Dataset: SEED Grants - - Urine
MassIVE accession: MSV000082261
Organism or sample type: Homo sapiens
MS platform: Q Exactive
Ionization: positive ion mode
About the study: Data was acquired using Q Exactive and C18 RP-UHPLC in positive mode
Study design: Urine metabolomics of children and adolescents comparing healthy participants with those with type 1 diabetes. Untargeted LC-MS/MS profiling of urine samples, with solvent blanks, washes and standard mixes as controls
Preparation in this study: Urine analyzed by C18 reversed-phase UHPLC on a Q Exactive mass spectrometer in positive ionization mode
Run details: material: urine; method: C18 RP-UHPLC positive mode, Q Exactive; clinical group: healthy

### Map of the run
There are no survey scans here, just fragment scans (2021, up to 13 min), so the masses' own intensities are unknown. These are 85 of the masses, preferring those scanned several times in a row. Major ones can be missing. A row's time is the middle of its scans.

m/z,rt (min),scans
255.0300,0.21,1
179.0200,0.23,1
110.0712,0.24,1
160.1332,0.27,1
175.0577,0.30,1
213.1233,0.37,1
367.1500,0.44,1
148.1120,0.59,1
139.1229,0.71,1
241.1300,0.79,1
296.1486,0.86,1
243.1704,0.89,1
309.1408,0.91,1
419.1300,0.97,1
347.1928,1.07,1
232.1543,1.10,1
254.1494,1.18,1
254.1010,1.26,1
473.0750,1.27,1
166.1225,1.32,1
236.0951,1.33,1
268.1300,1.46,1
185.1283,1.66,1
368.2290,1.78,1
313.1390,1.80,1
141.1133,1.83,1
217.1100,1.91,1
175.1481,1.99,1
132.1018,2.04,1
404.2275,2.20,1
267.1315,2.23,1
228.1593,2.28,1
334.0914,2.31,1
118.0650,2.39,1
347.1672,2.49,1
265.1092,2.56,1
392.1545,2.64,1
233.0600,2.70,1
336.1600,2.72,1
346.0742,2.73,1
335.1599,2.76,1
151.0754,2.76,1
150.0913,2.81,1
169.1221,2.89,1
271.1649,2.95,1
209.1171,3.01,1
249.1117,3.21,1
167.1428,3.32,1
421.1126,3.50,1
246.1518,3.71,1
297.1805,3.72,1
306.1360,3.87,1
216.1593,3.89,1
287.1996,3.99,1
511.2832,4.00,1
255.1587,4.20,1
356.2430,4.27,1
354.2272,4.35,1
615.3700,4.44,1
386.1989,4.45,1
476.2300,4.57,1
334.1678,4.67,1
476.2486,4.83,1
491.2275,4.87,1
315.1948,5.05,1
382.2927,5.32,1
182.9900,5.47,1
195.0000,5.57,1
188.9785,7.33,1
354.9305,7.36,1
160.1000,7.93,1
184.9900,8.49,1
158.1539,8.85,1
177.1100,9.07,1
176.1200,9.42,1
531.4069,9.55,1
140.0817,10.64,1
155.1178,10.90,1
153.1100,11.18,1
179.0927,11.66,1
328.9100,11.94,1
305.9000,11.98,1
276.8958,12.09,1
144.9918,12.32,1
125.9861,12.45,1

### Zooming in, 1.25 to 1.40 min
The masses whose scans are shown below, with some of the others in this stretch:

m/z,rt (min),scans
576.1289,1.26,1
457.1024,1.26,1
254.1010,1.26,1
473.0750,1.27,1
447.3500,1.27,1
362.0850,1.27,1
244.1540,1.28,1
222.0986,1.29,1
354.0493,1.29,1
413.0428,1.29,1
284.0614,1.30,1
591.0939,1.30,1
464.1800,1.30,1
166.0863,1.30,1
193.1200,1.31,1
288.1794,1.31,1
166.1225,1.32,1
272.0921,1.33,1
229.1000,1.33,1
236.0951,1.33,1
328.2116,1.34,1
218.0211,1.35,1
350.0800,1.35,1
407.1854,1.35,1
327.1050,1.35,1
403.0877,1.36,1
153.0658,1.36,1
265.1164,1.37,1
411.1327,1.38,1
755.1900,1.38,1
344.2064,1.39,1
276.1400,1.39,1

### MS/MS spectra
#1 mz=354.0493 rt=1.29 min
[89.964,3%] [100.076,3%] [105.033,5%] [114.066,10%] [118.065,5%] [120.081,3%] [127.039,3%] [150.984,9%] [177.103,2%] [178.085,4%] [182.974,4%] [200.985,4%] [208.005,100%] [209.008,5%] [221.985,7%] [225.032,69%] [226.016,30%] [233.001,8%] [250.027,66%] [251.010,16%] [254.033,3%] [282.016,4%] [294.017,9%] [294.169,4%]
Small ions: 118.065 C8H8N+, 114.066 C4H8N3O+. Formula candidates: C12H12N5O6S+ 0.08.

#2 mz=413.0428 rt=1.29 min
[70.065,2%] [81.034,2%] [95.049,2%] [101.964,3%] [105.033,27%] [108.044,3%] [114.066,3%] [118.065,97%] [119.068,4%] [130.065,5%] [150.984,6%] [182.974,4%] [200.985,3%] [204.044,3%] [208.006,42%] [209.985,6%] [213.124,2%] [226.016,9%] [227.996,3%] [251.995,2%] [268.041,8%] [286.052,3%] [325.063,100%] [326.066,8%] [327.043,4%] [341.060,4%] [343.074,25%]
Reads as iron adduct ion (FeC18H17N2O6+).

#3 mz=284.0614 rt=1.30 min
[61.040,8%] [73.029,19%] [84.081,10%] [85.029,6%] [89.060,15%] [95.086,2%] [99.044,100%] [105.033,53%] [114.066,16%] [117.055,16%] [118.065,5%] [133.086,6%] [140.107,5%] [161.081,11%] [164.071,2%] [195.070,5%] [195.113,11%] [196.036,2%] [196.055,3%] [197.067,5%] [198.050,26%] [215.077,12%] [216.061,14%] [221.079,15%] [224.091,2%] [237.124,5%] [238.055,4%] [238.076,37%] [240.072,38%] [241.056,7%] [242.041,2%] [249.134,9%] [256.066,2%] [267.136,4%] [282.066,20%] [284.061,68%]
Losses from the precursor: CO2 to 240.072. Small ions: 114.066 C4H8N3O+, 73.029 C3H5O2+.

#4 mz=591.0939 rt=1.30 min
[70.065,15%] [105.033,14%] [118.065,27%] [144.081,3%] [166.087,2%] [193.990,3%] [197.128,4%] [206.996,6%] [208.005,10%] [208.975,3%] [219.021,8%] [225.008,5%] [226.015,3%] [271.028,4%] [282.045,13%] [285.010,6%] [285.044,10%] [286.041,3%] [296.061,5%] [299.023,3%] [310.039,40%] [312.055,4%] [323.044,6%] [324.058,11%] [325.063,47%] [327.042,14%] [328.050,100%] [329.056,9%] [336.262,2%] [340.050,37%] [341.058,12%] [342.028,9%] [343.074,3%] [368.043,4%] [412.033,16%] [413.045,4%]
Small ions: 118.065 C8H8N+, 70.065 C4H8N+.

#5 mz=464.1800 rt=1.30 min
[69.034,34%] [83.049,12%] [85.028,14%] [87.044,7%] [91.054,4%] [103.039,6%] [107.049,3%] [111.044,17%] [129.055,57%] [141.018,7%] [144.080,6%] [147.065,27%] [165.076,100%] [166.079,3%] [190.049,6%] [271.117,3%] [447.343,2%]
Small ions: 144.080 C10H10N+, 129.055 C6H9O3+, 111.044 C6H7O2+, 103.039 C4H7O3+, 87.044 C4H7O2+, 85.028 C4H5O2+, 83.049 C5H7O+, 69.034 C4H5O+.

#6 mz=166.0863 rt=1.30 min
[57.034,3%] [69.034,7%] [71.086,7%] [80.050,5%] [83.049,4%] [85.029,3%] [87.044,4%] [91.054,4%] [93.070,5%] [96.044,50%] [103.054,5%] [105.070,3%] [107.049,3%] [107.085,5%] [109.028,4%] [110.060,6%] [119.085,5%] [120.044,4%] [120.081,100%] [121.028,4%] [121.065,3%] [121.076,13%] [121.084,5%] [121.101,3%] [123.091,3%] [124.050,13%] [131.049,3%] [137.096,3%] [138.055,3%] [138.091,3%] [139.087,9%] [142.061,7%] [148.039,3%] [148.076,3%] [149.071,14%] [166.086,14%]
The ion is C9H12NO2+.
Possible structures for C9H8O2 [M+NH4]+ (probability):
  Cinnamic acid, O=C(O)C=Cc1ccccc1, p=0.22
  not listed, p=0.78
Peak formulas, by exact mass:
  166.086: C9H12NO2+ (precursor)
  120.081: C8H10N+ (CH2O2 lost)
  110.060: C6H8NO+ (C3H4O lost)
  107.085: C8H11+ (CHNO2 lost)
  103.054: C8H7+ (CH5NO2 lost)
  96.044: C5H6NO+ (C4H6O lost)
  93.070: C7H9+ (C2H3NO2 lost)
  91.054: C7H7+ (C2H5NO2 lost)
  87.044: C4H7O2+ (C5H5N lost)
  80.050: C5H6N+ (C4H6O2 lost)
  69.034: C4H5O+ (C5H7NO lost)

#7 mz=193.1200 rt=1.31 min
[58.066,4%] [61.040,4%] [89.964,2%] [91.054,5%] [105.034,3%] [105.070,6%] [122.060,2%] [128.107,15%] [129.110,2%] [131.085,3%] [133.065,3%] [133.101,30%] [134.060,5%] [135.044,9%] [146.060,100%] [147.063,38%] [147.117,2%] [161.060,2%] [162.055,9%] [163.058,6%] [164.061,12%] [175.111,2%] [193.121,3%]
Small ions: 128.107 C7H14NO+.

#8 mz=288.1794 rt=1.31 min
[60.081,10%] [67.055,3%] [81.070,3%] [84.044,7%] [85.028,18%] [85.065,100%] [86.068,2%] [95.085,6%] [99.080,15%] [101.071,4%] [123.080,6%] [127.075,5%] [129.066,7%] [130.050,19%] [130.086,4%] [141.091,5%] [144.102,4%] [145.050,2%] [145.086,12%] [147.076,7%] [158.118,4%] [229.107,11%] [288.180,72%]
Likely formula C14H25NO5 ([M+H]+, ion C14H26NO5+).
Possible structures for C14H25NO5 [M+H]+ (probability):
  C[N+](C)(C)CC(CC(=O)[O-])OC(=O)CC1CCCCO1 (in silico), p=0.09
  not listed, p=0.91
Peak formulas, by exact mass:
  288.180: C14H26NO5+ (precursor)
  229.107: C11H17O5+ (C3H9N lost)
  158.118: C8H16NO2+
  145.086: C7H13O3+
  141.091: C8H13O2+
  130.050: C5H8NO3+
  127.075: C7H11O2+
  123.080: C8H11O+
  99.080: C6H11O+
  95.085: C7H11+
  85.065: C5H9O+
  85.028: C4H5O2+
  84.044: C4H6NO+
  60.081: C3H10N+

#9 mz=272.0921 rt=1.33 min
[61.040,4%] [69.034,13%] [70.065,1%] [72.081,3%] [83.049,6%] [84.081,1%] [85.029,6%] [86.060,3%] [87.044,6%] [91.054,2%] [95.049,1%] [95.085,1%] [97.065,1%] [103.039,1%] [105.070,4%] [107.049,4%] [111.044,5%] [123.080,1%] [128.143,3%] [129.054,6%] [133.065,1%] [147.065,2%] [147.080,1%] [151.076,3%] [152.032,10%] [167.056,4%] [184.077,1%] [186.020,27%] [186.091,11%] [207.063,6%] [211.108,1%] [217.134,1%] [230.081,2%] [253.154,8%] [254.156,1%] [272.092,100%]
Likely formula C10H19NO4S ([M+Na]+, ion C10H19NNaO4S+). This scan alone may not settle the call.
Possible structures for C10H19NO4S [M+Na]+ (probability):
  N-acetylfelinine*, CC(=O)NC(CSC(C)(C)CCO)C(=O)O, p=0.28
  CCCCC(O)SCC(NC(C)=O)C(=O)O (in silico), p=0.03
  not listed, p=0.69
Peak formulas, by exact mass:
  272.092: C10H19NNaO4S+ (precursor)
  230.081: C8H17NNaO3S+ (C2H2O lost)
  186.091: C7H17NNaOS+ (C3H2O3 lost)
  186.020: C5H9NNaO3S+ (C5H10O lost)
  184.077: C7H15NNaOS+ (C3H4O3 lost)
  152.032: C5H7NNaO3+
  151.076: C9H11O2+
  147.080: C10H11O+
  147.065: C6H11O4+
  133.065: C9H9O+
  129.054: C6H9O3+
  128.143: C8H18N+
  123.080: C8H11O+
  111.044: C6H7O2+
  107.049: C7H7O+
  105.070: C8H9+
  103.039: C4H7O3+
  97.065: C6H9O+
  95.085: C7H11+
  95.049: C6H7O+
  91.054: C7H7+
  87.044: C4H7O2+
  86.060: C4H8NO+
  85.029: C4H5O2+
  84.081: C5H10N+
  83.049: C5H7O+
  72.081: C4H10N+
  70.065: C4H8N+
  69.034: C4H5O+

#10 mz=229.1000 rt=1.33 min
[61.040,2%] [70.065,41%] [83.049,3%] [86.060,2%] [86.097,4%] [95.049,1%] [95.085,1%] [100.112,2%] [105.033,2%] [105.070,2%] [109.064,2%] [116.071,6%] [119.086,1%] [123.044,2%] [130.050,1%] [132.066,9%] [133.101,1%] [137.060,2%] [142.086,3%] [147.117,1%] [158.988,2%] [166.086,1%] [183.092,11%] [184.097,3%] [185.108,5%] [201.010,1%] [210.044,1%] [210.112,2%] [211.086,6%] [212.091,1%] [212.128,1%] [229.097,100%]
Small ions: 116.071 C5H10NO2+, 105.070 C8H9+, 86.097 C5H12N+, 83.049 C5H7O+, 70.065 C4H8N+. Commonly read as 70.065 (proline immonium), though other structures fit. Formula candidates: C10H17N2O2S+ 0.49.

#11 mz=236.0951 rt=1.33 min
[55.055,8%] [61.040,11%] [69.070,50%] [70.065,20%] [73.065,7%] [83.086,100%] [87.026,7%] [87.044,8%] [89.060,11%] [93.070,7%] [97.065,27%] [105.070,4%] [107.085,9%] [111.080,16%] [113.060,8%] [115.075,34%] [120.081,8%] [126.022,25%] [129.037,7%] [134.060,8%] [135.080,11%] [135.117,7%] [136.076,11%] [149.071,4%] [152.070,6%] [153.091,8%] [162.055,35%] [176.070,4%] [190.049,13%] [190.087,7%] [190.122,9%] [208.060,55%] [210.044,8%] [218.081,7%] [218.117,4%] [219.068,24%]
Tentative composition C9H18NO4S+.
Possible structures for C9H17NO4S [M+H]+ (probability):
  6-(2-amino-2-carboxyethyl)sulfanylhexanoic acid, NC(CSCCCCCC(=O)O)C(=O)O, p=0.15
  not listed, p=0.85
Peak formulas, by exact mass:
  219.068: C9H15O4S+ (NH3 lost)
  153.091: C9H13O2+
  152.070: C8H10NO2+
  136.076: C8H10NO+
  135.080: C9H11O+
  134.060: C8H8NO+
  129.037: C6H9OS+
  126.022: C2H8NO3S+
  120.081: C8H10N+
  115.075: C6H11O2+
  113.060: C6H9O2+
  111.080: C7H11O+
  107.085: C8H11+
  97.065: C6H9O+
  93.070: C7H9+
  89.060: C4H9O2+
  87.044: C4H7O2+
  87.026: C4H7S+
  83.086: C6H11+
  73.065: C4H9O+
  70.065: C4H8N+
  69.070: C5H9+
  55.055: C4H7+

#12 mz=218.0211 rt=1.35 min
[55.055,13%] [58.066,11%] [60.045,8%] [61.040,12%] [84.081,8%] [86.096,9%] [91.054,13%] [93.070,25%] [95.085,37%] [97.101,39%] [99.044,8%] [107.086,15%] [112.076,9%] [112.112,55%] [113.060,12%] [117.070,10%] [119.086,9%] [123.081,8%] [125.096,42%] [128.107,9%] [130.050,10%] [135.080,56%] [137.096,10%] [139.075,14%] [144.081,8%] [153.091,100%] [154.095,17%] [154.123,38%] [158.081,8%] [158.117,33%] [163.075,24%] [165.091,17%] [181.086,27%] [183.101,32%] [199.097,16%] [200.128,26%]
Small ions: 130.050 C5H8NO3+, 113.060 C6H9O2+, 99.044 C5H7O2+, 60.045 C2H6NO+, 58.066 C3H8N+, 55.055 C4H7+.

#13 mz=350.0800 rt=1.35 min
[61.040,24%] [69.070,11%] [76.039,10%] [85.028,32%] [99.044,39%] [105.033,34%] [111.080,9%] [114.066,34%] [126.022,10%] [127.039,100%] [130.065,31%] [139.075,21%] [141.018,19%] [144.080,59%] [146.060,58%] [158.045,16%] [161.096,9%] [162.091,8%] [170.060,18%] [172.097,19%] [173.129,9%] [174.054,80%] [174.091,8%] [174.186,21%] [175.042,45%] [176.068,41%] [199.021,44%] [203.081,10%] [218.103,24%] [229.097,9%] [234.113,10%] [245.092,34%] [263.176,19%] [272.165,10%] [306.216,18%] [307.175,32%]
Small ions: 144.080 C10H10N+, 130.065 C9H8N+, 114.066 C4H8N3O+, 111.080 C7H11O+, 99.044 C5H7O2+, 85.028 C4H5O2+, 76.039 C2H6NO2+, 69.070 C5H9+. Commonly read as 130.065 (indole methylene), though other structures fit.

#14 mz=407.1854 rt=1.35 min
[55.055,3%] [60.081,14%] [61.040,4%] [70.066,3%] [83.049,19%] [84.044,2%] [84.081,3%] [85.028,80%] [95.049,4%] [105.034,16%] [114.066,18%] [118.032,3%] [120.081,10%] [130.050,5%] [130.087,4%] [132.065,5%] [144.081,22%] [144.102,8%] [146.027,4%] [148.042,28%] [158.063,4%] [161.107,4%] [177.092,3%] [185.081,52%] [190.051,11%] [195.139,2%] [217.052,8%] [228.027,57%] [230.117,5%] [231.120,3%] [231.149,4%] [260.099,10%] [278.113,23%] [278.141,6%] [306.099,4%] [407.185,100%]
Small ions: 144.081 C10H10N+, 132.065 C5H10NO3+, 130.050 C5H8NO3+, 120.081 C8H10N+, 114.066 C4H8N3O+, 85.028 C4H5O2+, 83.049 C5H7O+, 60.081 C3H10N+. Commonly read as 85.028 (the acylcarnitine marker), though other structures fit.

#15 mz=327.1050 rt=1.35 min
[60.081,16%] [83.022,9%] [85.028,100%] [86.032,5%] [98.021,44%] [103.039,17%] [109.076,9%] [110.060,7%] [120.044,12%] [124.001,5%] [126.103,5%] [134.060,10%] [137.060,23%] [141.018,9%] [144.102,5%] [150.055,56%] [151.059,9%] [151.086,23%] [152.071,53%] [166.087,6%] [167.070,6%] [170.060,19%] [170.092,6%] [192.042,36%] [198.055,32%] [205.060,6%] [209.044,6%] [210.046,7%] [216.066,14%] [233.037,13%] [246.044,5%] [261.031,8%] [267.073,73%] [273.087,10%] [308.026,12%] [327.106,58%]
Reads as calcium adduct ion (CaC13H23N2O3S+).

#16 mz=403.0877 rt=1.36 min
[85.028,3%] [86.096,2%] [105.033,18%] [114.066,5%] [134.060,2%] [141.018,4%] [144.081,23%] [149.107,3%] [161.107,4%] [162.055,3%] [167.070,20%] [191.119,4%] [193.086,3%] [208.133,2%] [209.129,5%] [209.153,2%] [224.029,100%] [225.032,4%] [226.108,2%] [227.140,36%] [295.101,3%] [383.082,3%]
Small ions: 144.081 C10H10N+, 114.066 C4H8N3O+.

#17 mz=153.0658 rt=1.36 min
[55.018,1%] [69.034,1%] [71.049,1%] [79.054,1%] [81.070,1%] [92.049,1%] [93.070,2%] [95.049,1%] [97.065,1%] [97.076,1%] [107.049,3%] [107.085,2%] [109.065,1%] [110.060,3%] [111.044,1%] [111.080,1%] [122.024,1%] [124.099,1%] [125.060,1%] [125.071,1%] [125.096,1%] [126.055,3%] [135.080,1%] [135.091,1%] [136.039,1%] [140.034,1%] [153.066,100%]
[M+H]+ of C7H8N2O2; a weak lead is N1-Methyl-2-pyridone-5-carboxamide, Cn1cc(C(N)=O)ccc1=O or something close to it.
Possible structures for C7H8N2O2 [M+H]+ (probability):
  N1-Methyl-2-pyridone-5-carboxamide, Cn1cc(C(N)=O)ccc1=O, p=0.33
  not listed, p=0.67
Peak formulas, by exact mass:
  153.066: C7H9N2O2+ (precursor)
  136.039: C7H6NO2+ (NH3 lost)
  126.055: C6H8NO2+ (HCN lost)
  125.071: C6H9N2O+ (CO lost)
  122.024: C6H4NO2+ (CH5N lost)
  111.044: C6H7O2+ (CH2N2 lost)
  110.060: C6H8NO+ (HNCO lost)
  97.076: C5H9N2+ (C2O2 lost)
  97.065: C6H9O+ (CN2O lost)
  95.049: C6H7O+ (CH2N2O lost)
  92.049: C6H6N+ (CH3NO2 lost)
  81.070: C6H9+ (CN2O2 lost)
  79.054: C6H7+ (CH2N2O2 lost)
  71.049: C4H7O+ (C3H2N2O lost)
  69.034: C4H5O+ (C3H4N2O lost)
  55.018: C3H3O+ (C4H6N2O lost)

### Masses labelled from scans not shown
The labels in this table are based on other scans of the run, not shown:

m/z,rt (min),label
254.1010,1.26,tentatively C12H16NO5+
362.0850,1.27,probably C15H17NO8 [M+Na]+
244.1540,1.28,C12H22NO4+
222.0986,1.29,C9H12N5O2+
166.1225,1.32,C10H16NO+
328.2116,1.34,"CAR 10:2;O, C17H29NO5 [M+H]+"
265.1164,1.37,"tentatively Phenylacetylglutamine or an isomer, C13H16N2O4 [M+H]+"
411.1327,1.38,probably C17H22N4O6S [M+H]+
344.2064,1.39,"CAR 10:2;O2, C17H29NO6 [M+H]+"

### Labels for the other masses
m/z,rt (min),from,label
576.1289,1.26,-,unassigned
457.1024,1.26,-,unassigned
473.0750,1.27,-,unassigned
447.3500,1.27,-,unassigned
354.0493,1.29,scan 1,unassigned
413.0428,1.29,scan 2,probably an iron adduct ion
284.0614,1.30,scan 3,unassigned
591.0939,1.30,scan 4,unassigned
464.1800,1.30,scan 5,unassigned
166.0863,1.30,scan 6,C9H12NO2+
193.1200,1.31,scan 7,unassigned
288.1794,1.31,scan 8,probably C14H25NO5 [M+H]+
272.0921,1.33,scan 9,probably C10H19NO4S [M+Na]+
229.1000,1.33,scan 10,unassigned
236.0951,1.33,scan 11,tentatively C9H18NO4S+
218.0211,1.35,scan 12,unassigned
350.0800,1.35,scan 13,unassigned
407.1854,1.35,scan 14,unassigned
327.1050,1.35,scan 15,probably a calcium adduct ion
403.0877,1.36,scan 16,unassigned
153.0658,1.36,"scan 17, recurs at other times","tentatively N1-Methyl-2-pyridone-5-carboxamide or an isomer, C7H8N2O2 [M+H]+ (perhaps background, or a peak's tail)"
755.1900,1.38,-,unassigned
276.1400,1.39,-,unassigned